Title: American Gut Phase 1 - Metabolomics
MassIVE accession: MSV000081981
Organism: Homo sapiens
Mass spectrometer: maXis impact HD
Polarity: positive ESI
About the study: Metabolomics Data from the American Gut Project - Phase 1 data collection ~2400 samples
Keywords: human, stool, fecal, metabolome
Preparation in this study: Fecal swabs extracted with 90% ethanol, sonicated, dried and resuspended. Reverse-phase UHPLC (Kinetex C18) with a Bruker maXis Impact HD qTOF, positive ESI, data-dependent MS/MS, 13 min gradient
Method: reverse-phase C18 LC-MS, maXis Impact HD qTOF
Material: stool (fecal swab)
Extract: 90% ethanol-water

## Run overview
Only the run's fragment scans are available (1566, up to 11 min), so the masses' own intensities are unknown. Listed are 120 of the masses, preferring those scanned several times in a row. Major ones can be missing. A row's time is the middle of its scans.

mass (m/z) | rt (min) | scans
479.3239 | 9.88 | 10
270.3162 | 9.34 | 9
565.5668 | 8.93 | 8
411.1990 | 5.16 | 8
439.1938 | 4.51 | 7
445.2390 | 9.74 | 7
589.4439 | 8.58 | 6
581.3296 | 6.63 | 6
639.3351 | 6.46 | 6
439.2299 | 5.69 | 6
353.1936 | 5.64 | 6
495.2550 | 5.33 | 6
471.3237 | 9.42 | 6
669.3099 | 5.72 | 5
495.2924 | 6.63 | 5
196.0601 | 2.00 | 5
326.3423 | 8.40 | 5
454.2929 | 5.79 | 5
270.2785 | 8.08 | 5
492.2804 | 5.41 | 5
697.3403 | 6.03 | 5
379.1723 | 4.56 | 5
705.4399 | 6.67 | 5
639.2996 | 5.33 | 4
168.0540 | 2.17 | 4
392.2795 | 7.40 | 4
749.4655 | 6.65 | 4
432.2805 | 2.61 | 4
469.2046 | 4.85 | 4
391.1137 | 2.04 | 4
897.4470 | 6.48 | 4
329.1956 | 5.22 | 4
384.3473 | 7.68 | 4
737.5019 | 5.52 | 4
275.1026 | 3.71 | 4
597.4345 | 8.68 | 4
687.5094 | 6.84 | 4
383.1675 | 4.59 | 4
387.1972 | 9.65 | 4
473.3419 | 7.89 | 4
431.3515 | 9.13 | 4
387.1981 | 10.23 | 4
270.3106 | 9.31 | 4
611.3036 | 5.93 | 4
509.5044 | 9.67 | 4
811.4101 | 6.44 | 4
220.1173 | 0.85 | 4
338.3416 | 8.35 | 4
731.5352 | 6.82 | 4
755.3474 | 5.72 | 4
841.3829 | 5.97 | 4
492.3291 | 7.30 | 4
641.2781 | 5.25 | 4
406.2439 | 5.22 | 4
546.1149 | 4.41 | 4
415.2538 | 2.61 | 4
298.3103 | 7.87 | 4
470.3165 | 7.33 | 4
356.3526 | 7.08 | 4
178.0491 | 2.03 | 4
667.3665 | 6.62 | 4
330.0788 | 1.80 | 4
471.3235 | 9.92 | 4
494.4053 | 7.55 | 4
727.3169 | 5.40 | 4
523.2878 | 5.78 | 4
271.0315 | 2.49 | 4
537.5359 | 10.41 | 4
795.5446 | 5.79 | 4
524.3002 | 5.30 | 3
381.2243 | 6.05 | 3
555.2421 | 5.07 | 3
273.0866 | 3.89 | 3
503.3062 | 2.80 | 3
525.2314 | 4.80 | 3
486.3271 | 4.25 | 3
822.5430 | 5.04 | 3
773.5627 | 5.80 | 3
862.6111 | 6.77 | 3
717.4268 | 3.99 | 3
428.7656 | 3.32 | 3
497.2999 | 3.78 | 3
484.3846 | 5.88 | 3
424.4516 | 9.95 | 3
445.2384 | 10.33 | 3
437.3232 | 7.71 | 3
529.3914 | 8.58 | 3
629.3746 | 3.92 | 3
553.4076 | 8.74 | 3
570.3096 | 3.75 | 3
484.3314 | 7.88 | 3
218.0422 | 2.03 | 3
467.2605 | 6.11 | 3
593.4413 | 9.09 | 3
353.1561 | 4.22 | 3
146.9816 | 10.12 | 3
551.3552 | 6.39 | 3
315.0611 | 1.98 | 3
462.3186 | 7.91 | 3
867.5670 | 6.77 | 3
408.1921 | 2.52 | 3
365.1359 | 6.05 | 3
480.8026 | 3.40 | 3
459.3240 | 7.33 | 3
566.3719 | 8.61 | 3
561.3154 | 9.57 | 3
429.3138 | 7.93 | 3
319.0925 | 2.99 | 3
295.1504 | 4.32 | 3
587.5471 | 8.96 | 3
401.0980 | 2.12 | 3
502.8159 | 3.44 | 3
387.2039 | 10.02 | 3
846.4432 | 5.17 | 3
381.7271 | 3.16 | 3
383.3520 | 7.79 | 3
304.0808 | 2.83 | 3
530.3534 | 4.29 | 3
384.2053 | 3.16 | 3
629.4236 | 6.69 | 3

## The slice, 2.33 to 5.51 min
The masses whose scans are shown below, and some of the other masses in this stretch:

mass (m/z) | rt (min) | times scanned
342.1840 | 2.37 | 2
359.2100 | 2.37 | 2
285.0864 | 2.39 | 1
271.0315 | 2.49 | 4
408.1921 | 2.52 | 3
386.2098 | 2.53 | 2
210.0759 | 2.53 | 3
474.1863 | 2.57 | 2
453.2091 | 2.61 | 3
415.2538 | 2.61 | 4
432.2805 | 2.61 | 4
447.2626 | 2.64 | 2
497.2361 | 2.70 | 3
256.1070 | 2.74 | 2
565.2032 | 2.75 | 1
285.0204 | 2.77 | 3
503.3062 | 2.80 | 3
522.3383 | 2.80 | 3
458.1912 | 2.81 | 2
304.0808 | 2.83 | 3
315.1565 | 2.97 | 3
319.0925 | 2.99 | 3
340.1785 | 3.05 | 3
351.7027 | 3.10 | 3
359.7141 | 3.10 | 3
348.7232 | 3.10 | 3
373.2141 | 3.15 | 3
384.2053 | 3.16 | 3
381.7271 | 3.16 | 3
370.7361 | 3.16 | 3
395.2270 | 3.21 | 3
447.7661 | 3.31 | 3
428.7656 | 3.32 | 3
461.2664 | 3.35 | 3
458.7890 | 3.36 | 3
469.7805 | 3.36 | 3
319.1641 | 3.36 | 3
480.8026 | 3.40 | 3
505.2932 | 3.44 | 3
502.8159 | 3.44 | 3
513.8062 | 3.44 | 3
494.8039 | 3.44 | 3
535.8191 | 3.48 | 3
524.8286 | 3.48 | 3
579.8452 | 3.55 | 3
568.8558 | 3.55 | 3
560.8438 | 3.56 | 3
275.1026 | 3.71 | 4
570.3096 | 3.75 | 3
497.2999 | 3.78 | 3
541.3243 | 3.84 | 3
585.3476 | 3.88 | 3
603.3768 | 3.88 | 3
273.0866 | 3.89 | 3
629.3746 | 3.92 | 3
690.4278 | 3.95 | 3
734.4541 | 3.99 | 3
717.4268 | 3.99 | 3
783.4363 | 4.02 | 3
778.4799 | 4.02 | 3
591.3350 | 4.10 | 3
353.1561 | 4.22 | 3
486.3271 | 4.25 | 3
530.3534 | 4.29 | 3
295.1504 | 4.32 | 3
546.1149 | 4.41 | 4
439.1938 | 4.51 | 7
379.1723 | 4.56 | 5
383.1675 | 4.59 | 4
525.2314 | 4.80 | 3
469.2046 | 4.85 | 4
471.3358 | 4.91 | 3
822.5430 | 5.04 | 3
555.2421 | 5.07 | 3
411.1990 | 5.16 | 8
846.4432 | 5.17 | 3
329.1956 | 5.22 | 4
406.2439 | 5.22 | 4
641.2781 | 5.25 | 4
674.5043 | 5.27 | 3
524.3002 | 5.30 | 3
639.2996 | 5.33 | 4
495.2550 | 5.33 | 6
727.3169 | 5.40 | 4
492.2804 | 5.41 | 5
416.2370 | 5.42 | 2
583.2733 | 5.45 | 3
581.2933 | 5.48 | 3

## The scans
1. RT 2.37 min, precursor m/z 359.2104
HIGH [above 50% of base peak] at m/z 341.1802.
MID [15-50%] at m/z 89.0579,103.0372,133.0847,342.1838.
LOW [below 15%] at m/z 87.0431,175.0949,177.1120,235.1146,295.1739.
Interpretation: Probably not a sample metabolite as such: magnesium adduct ion, MgC17H35O4S+.

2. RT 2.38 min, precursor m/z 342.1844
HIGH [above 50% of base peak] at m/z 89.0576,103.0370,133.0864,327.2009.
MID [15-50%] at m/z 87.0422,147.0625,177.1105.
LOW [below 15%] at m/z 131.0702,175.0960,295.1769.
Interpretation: Probably not a sample metabolite as such: magnesium adduct ion, MgC18H28N3S+.

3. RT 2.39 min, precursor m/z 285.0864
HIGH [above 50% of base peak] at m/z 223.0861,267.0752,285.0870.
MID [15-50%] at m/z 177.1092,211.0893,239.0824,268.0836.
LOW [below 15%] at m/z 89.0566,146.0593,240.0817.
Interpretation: Losses from the precursor: H2O to 267.0752. Ranked ion formulas (unconfirmed): C15H13N2O4+ 0.91. If right, neutral C15H12N2O4, [M+H]+. Assuming C15H13N2O4+: fragments: 267.0752 C15H11N2O3+, 239.0824 C14H11N2O2+, 223.0861 C14H11N2O+, 146.0593 C9H8NO+.

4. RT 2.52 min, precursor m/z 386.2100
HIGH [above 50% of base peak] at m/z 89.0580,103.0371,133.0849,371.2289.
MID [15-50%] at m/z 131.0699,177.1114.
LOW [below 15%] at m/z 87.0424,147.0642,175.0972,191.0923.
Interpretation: Probably not a sample metabolite as such: magnesium adduct ion, MgC13H34N2O9+.

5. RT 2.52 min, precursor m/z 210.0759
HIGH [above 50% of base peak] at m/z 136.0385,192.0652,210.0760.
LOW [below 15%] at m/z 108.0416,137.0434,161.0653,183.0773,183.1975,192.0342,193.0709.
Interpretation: The ion is C10H12NO4+. A better scan would help confirm this.
Possible structures for C10H11NO4 [M+H]+ (probability):
0.14 4-(4-nitrophenyl)butanoic acid, O=C(O)CCCc1ccc([N+](=O)[O-])cc1
0.06 2-hydroxy-5-(propanoylamino)benzoic acid, CCC(=O)Nc1ccc(O)c(C(=O)O)c1
0.06 5-hydroxy-2-(propanoylamino)benzoic acid, CCC(=O)Nc1ccc(O)cc1C(=O)O
0.74 something else
Annotated peaks:
136.0385 C7H6NO2+ (loss of C3H6O2)
192.0652 C10H10NO3+ (loss of H2O)
210.0760 C10H12NO4+ precursor

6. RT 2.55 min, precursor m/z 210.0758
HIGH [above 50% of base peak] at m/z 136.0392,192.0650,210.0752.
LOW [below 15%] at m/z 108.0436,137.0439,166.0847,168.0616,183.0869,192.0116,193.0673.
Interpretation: [M+H]+ of C10H11NO4, probably 2-hydroxy-5-(propanoylamino)benzoic acid, CCC(=O)Nc1ccc(O)c(C(=O)O)c1. A better scan would help confirm this.
Possible structures for C10H11NO4 [M+H]+ (probability):
0.70 2-hydroxy-5-(propanoylamino)benzoic acid, CCC(=O)Nc1ccc(O)c(C(=O)O)c1
0.04 5-amino-2-hydroxy-3-propanoylbenzoic acid, CCC(=O)c1cc(N)cc(C(=O)O)c1O
0.26 something else
Annotated peaks:
108.0436 C6H6NO+
136.0392 C7H6NO2+ (loss of C3H6O2)
192.0650 C10H10NO3+ (loss of H2O)
210.0752 C10H12NO4+ precursor

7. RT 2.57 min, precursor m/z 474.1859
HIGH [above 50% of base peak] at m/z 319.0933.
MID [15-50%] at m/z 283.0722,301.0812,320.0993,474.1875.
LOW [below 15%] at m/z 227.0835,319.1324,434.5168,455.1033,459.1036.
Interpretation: Ranked ion formulas (unconfirmed): C23H28N3O8+ 0.12.

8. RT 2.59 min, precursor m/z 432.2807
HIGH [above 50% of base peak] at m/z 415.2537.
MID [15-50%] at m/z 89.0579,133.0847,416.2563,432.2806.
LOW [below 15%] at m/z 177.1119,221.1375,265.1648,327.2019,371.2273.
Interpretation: [M+NH4]+ of C18H38O10, probably Nonaethylene glycol, OCCOCCOCCOCCOCCOCCOCCOCCOCCO. Likely class: Organooxygen compounds.
Possible structures for C18H38O10 [M+NH4]+ (probability):
0.87 Nonaethylene glycol, OCCOCCOCCOCCOCCOCCOCCOCCOCCO
0.13 something else
Annotated peaks:
133.0847 C6H13O3+ from *CCOCCOCCO
177.1119 C8H17O4+ from *CCOCCOCCOCCO
221.1375 C10H21O5+ from *CCOCCOCCOCCOCCO
415.2537 C18H39O10+ (loss of NH3)
432.2806 C18H42NO10+ precursor

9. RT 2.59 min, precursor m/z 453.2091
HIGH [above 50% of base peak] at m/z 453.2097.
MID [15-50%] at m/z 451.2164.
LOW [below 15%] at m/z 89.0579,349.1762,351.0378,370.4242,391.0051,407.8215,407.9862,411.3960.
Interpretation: Comes out with scan 8, and the two masses fit one molecule, C18H38O10, as [M+NH4]+ there and [M+K]+ here. That would make the ion C18H38KO10+.

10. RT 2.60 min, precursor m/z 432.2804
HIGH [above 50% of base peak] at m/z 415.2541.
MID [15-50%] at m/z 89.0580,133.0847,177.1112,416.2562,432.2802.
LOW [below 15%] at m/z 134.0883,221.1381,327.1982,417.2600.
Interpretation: [M+NH4]+ of C18H38O10, probably Nonaethylene glycol, OCCOCCOCCOCCOCCOCCOCCOCCOCCO.
Possible structures for C18H38O10 [M+NH4]+ (probability):
0.87 Nonaethylene glycol, OCCOCCOCCOCCOCCOCCOCCOCCOCCO
0.13 something else
Annotated peaks:
133.0847 C6H13O3+ from *CCOCCOCCO
177.1112 C8H17O4+ from *CCOCCOCCOCCO
221.1381 C10H21O5+ from *CCOCCOCCOCCOCCO
415.2541 C18H39O10+ (loss of NH3)
432.2802 C18H42NO10+ precursor

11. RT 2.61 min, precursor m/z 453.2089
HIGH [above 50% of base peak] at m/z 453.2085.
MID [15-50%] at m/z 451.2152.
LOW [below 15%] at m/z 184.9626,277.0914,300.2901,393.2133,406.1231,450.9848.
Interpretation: Appears at about the same time as scan 8, and together they fit one molecule, C18H38O10, as [M+NH4]+ there and [M+K]+ here. That would make the ion C18H38KO10+.

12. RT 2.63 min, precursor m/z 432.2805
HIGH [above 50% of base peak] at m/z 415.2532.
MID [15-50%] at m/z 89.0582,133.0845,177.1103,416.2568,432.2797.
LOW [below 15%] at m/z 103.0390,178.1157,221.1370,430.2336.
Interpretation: The ion is C18H42NO10+. This ion alone may not settle the call.

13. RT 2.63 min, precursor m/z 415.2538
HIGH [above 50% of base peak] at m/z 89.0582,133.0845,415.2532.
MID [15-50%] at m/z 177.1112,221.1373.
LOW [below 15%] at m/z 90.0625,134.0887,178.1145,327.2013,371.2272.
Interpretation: Appears at about the same time as scan 8, and together they fit one molecule, C18H38O10, as [M+NH4]+ there and [M+H]+ here. That would make the ion C18H39O10+.

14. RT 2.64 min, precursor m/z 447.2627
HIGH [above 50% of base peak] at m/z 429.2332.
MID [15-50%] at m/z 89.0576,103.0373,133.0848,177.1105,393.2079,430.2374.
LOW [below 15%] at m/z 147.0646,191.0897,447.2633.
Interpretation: Unknown.

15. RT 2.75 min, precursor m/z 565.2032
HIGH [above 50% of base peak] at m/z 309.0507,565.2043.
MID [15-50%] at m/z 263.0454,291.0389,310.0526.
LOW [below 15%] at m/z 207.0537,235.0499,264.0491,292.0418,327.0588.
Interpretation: Ranked ion formulas (unconfirmed): C26H33N2O12+ 0.08.

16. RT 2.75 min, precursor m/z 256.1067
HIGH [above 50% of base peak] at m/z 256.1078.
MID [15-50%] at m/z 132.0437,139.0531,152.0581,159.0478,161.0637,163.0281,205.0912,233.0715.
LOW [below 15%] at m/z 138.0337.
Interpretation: Not annotated.

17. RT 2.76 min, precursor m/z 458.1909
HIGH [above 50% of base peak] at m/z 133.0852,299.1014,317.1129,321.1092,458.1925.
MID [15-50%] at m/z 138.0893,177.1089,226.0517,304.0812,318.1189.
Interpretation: Tentative composition C23H28N3O7+. A better scan would help confirm this.
Annotated peaks:
133.0852 C6H13O3+
299.1014 C16H15N2O4+
304.0812 C15H14NO6+
317.1129 C16H17N2O5+
321.1092 C15H17N2O6+
458.1925 C23H28N3O7+ precursor

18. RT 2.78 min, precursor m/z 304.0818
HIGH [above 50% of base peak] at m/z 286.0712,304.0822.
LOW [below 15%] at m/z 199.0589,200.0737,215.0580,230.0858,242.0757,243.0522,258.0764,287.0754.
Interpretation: Likely formula C15H13NO6 ([M+H]+, ion C15H14NO6+).
Annotated peaks:
199.0589 C9H11O5+
258.0764 C14H12NO4+ (loss of CH2O2)
286.0712 C15H12NO5+ (loss of H2O)
304.0822 C15H14NO6+ precursor

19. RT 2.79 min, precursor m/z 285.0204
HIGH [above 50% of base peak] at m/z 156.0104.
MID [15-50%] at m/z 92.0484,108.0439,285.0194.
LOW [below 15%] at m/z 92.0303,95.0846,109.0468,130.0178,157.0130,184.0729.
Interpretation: [M+H]+ of C10H9ClN4O2S, probably Sulfachloropyridazine, Nc1ccc(S(=O)(=O)Nc2ccc(Cl)nn2)cc1.
Possible structures for C10H9ClN4O2S [M+H]+ (probability):
0.89 Sulfachloropyridazine, Nc1ccc(S(=O)(=O)Nc2ccc(Cl)nn2)cc1
0.04 Sulfaclozine, Nc1ccc(S(=O)(=O)Nc2cncc(Cl)n2)cc1
0.07 something else
Annotated peaks:
92.0484 C6H6N+ from *c1ccc(N)cc1
108.0439 C6H6NO+
156.0104 C6H6NO2S+ from *S(=O)(=O)c1ccc(N)cc1
285.0194 C10H10ClN4O2S+ precursor

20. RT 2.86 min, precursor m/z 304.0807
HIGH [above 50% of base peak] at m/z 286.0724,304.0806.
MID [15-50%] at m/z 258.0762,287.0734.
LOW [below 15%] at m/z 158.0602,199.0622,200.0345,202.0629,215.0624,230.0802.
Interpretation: Tentative composition C15H14NO6+. A better scan would help confirm this.

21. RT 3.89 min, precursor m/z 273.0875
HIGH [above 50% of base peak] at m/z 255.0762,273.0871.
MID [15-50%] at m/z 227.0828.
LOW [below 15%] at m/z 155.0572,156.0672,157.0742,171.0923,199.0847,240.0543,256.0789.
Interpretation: Likely formula C14H12N2O4 ([M+H]+, ion C14H13N2O4+).
Annotated peaks:
171.0923 C11H11N2+
255.0762 C14H11N2O3+ (loss of H2O)
273.0871 C14H13N2O4+ precursor

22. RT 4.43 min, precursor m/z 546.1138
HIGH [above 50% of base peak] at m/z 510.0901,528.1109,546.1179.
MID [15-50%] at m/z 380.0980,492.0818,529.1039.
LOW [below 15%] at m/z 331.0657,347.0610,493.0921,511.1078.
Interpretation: Losses from the precursor: 2 H2O to 510.0901, 3 H2O to 492.0818.

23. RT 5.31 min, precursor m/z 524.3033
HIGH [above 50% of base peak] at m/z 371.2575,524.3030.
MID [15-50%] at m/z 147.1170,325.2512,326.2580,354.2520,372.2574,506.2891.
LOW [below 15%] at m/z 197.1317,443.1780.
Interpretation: Tentative composition C28H46NO6S+.
Annotated peaks:
147.1170 C11H15+
197.1317 C15H17+
325.2512 C23H33O+
326.2580 C23H34O+•
371.2575 C24H35O3+
372.2574 C20H38NO3S+
524.3030 C28H46NO6S+ precursor

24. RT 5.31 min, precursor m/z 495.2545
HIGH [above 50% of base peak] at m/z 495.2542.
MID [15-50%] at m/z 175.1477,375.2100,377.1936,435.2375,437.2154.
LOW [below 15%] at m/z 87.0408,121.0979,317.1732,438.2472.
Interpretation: Tentative composition C24H40NaO9+. A better scan would help confirm this.

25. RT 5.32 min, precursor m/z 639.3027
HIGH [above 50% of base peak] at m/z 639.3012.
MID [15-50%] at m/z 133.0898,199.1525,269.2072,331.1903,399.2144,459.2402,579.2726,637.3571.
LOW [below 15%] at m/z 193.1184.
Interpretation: Tentative composition C30H48NaO13+. A better scan would help confirm this.

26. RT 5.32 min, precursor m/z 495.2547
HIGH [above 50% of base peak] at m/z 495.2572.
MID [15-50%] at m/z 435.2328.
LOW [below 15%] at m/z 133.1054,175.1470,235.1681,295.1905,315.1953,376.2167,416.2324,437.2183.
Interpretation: Tentative composition C24H40NaO9+. A better scan would help confirm this.
Annotated peaks:
175.1470 C13H19+
235.1681 C15H23O2+
295.1905 C17H27O4+
435.2328 C22H36NaO7+ (loss of C2H4O2)
495.2572 C24H40NaO9+ precursor

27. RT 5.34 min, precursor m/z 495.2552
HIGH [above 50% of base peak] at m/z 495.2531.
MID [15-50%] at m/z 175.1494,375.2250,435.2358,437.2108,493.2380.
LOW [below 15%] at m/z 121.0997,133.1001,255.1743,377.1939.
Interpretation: Tentative composition C24H40NaO9+. A better scan would help confirm this.

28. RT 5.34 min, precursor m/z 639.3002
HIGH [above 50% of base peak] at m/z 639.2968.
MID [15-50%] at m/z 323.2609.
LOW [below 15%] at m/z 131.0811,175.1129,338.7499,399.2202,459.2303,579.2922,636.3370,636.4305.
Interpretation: Tentative composition C30H48NaO13+. A better scan would help confirm this.

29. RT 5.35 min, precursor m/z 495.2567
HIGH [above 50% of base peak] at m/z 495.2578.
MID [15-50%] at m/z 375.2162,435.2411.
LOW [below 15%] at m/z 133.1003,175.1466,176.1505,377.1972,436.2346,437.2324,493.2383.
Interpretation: Tentative composition C24H40NaO9+.

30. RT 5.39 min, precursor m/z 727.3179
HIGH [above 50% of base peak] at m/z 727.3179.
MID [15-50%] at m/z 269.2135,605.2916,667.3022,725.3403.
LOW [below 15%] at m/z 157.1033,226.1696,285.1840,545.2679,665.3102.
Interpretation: Tentative composition C33H52NaO16+. A better scan would help confirm this.

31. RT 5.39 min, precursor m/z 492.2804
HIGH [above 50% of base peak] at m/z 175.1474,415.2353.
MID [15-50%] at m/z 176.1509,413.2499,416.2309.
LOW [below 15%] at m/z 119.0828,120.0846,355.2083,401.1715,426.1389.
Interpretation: The ion is C23H42NO10+. A better scan would help confirm this.

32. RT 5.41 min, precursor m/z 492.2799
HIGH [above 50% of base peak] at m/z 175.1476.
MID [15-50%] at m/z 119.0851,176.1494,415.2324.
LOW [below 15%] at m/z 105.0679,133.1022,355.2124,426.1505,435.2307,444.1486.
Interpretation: Likely formula C23H38O10 ([M+NH4]+, ion C23H42NO10+). Likely class: Carboxylic acids and derivatives.
Possible structures for C23H38O10 [M+NH4]+ (probability):
0.09 (4,6,7,9-tetraacetyloxy-5-propyldecan-2-yl) acetate, CCCC(C(CC(C)OC(C)=O)OC(C)=O)C(OC(C)=O)C(CC(C)OC(C)=O)OC(C)=O
0.05 CCCC(CC(CC(CC(CC(C)OC(C)=O)OC(C)=O)OC(C)=O)OC(C)=O)OC(C)=O (in silico)
0.86 something else
Annotated peaks:
119.0851 C9H11+
175.1476 C13H19+
355.2124 C19H31O6+
415.2324 C21H35O8+ (loss of C2H7NO2)

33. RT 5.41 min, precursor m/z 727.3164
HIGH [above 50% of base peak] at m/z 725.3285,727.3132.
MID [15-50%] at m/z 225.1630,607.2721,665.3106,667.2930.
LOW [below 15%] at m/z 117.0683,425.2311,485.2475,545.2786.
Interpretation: Tentative composition C33H52NaO16+. A better scan would help confirm this.
Annotated peaks:
225.1630 C17H21+
425.2311 C24H34NaO5+
485.2475 C26H38NaO7+
545.2786 C23H45O14+
665.3106 C32H50NaO13+ (loss of CH2O3)
667.2930 C31H48NaO14+ (loss of C2H4O2)
727.3132 C33H52NaO16+ precursor

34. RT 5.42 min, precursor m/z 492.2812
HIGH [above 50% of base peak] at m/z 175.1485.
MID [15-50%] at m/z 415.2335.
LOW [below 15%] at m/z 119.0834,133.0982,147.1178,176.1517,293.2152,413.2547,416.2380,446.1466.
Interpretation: Likely formula C23H38O10 ([M+NH4]+, ion C23H42NO10+). A better scan would help confirm this.
Annotated peaks:
175.1485 C13H19+
413.2547 C22H37O7+ (loss of CH5NO3)
415.2335 C21H35O8+ (loss of C2H7NO2)

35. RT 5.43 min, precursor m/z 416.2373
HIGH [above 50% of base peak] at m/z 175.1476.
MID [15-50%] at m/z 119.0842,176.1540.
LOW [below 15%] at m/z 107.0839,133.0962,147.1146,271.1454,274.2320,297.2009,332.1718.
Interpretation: Tentative composition C23H34N3O2S+. A better scan would help confirm this.
Possible structures for C23H33N3O2S [M+H]+ (probability):
0.10 Cc1cc(C(C)(C)C)cc(C)c1CN1CCN(c2ccc(S(N)(=O)=O)cc2)CC1
0.90 something else
Annotated peaks:
133.0962 C5H13N2O2+
175.1476 C13H19+
271.1454 C13H23N2O2S+

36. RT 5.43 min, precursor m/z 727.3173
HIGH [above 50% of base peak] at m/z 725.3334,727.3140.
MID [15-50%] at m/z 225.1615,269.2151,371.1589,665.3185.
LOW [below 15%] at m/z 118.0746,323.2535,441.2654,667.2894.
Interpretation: Tentative composition C33H52NaO16+. A better scan would help confirm this.

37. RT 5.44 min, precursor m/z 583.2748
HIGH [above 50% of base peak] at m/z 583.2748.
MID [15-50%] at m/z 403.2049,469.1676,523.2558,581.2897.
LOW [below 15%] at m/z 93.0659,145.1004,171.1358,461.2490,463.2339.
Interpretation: Tentative composition C27H44NaO12+. A better scan would help confirm this.

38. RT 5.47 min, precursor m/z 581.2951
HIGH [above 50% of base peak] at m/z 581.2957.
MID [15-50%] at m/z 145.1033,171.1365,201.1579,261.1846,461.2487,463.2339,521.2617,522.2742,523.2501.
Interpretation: Tentative composition C30H45O11+. A better scan would help confirm this.

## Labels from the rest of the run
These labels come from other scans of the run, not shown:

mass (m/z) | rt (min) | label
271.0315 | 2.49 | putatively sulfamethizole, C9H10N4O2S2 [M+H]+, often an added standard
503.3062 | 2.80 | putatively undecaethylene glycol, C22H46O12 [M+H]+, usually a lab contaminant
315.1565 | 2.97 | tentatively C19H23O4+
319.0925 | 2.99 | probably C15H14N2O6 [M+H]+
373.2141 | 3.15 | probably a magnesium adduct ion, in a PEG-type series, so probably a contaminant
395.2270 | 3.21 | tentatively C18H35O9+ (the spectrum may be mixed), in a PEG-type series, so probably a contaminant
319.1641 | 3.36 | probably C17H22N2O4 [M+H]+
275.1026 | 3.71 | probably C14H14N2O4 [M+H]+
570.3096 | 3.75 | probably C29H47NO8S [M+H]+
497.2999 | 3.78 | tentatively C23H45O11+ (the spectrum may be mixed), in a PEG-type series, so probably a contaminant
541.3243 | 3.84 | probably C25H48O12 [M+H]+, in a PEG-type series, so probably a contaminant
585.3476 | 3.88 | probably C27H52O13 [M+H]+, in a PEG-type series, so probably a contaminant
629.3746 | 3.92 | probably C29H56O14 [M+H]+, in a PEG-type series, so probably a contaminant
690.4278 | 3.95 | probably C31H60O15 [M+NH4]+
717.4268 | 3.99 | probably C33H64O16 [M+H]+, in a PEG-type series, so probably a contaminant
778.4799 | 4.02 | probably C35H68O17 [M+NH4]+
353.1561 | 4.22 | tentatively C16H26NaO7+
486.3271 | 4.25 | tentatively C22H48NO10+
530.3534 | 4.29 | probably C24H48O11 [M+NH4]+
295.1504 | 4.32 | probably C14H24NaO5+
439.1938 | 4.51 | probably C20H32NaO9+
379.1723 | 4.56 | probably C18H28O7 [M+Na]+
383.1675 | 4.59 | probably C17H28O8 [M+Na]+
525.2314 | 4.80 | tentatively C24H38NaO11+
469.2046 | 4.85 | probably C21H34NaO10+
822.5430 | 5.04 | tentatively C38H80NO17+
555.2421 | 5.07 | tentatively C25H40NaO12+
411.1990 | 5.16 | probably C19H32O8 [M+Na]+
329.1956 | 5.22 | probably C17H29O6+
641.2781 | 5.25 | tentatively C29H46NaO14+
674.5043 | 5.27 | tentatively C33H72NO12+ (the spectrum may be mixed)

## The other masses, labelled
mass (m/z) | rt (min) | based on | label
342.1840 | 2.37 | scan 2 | probably a magnesium adduct ion, in a PEG-type series, so probably a contaminant
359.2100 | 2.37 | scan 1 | probably a magnesium adduct ion
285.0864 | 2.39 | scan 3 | unassigned
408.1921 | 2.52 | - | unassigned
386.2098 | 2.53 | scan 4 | probably a magnesium adduct ion, in a PEG-type series, so probably a contaminant
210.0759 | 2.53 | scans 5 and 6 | likely 2-hydroxy-5-(propanoylamino)benzoic acid, C10H11NO4 [M+H]+
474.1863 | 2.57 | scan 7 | unassigned
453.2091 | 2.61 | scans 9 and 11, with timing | probably [M+K]+ of the molecule that gives 432.2805 (likely Nonaethylene glycol), usually a lab contaminant
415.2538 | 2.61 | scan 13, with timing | probably [M+H]+ of the molecule that gives 432.2805 (likely Nonaethylene glycol), usually a lab contaminant
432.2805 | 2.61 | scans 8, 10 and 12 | likely Nonaethylene glycol, C18H38O10 [M+NH4]+, usually a lab contaminant
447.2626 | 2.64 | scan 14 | unassigned
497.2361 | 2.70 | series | likely a PEG-type polymer or detergent, one of a series 44.026 Da apart in neutral mass
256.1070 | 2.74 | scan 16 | unassigned
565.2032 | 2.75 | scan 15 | unassigned
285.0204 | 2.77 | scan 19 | likely Sulfachloropyridazine, C10H9ClN4O2S [M+H]+, often an added standard
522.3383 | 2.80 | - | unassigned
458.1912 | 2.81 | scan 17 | tentatively C23H28N3O7+
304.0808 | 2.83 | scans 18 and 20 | probably C15H13NO6 [M+H]+
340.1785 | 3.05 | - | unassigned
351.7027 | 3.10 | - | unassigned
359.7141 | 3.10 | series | likely a PEG-type polymer or detergent, one of a series 44.026 Da apart in neutral mass
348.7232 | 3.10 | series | likely a PEG-type polymer or detergent, one of a series 44.026 Da apart in neutral mass
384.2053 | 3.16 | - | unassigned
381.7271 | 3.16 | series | likely a PEG-type polymer or detergent, one of a series 44.026 Da apart in neutral mass
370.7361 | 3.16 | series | likely a PEG-type polymer or detergent, one of a series 44.026 Da apart in neutral mass
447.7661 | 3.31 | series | likely a PEG-type polymer or detergent, one of a series 44.026 Da apart in neutral mass
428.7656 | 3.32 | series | likely a PEG-type polymer or detergent, one of a series 44.026 Da apart in neutral mass
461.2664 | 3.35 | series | likely a PEG-type polymer or detergent, one of a series 44.026 Da apart in neutral mass
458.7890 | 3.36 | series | likely a PEG-type polymer or detergent, one of a series 44.026 Da apart in neutral mass
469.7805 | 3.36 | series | likely a PEG-type polymer or detergent, one of a series 44.026 Da apart in neutral mass
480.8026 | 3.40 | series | likely a PEG-type polymer or detergent, one of a series 44.026 Da apart in neutral mass
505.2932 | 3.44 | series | likely a PEG-type polymer or detergent, one of a series 44.026 Da apart in neutral mass
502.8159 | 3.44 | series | likely a PEG-type polymer or detergent, one of a series 44.026 Da apart in neutral mass
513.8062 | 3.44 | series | likely a PEG-type polymer or detergent, one of a series 44.026 Da apart in neutral mass
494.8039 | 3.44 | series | likely a PEG-type polymer or detergent, one of a series 44.026 Da apart in neutral mass
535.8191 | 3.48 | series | likely a PEG-type polymer or detergent, one of a series 44.026 Da apart in neutral mass
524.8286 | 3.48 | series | likely a PEG-type polymer or detergent, one of a series 44.026 Da apart in neutral mass
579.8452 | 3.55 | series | likely a PEG-type polymer or detergent, one of a series 44.026 Da apart in neutral mass
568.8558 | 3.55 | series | likely a PEG-type polymer or detergent, one of a series 44.026 Da apart in neutral mass
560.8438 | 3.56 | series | likely a PEG-type polymer or detergent, one of a series 44.026 Da apart in neutral mass
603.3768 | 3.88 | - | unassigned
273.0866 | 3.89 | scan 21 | probably C14H12N2O4 [M+H]+
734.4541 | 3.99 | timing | probably [M+NH4]+ of the molecule that gives 717.4268 (C33H64O16), in a PEG-type series, so probably a contaminant
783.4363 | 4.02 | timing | probably [M+Na]+ of the molecule that gives 778.4799 (C35H68O17)
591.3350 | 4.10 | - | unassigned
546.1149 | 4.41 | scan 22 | unassigned
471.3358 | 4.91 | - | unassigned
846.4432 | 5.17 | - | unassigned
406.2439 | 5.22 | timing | probably [M+NH4]+ of the molecule that gives 411.1990 (C19H32O8)
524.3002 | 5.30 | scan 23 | tentatively C28H46NO6S+
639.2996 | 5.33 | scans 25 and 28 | tentatively C30H48NaO13+
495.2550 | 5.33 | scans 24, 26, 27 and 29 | tentatively C24H40NaO9+
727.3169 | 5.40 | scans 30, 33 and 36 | tentatively C33H52NaO16+
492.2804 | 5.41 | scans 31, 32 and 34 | probably C23H38O10 [M+NH4]+
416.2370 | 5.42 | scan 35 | tentatively C23H34N3O2S+
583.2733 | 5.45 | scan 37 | tentatively C27H44NaO12+
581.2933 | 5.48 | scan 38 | tentatively C30H45O11+

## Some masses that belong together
- At 2.61 min, 3 masses probably come from one molecule, likely Nonaethylene glycol (C18H38O10), usually a lab contaminant: 432.2805 [M+NH4]+, 415.2538 [M+H]+ and 453.2091 [M+K]+.
- At 3.99 min, 2 masses probably come from one molecule, C33H64O16, in a PEG-type series, so probably a contaminant: 717.4268 [M+H]+ and 734.4541 [M+NH4]+.
- At 4.02 min, 2 masses probably come from one molecule, C35H68O17: 778.4799 [M+NH4]+ and 783.4363 [M+Na]+.
- At 5.16 min, 2 masses probably come from one molecule, C19H32O8: 411.1990 [M+Na]+ and 406.2439 [M+NH4]+.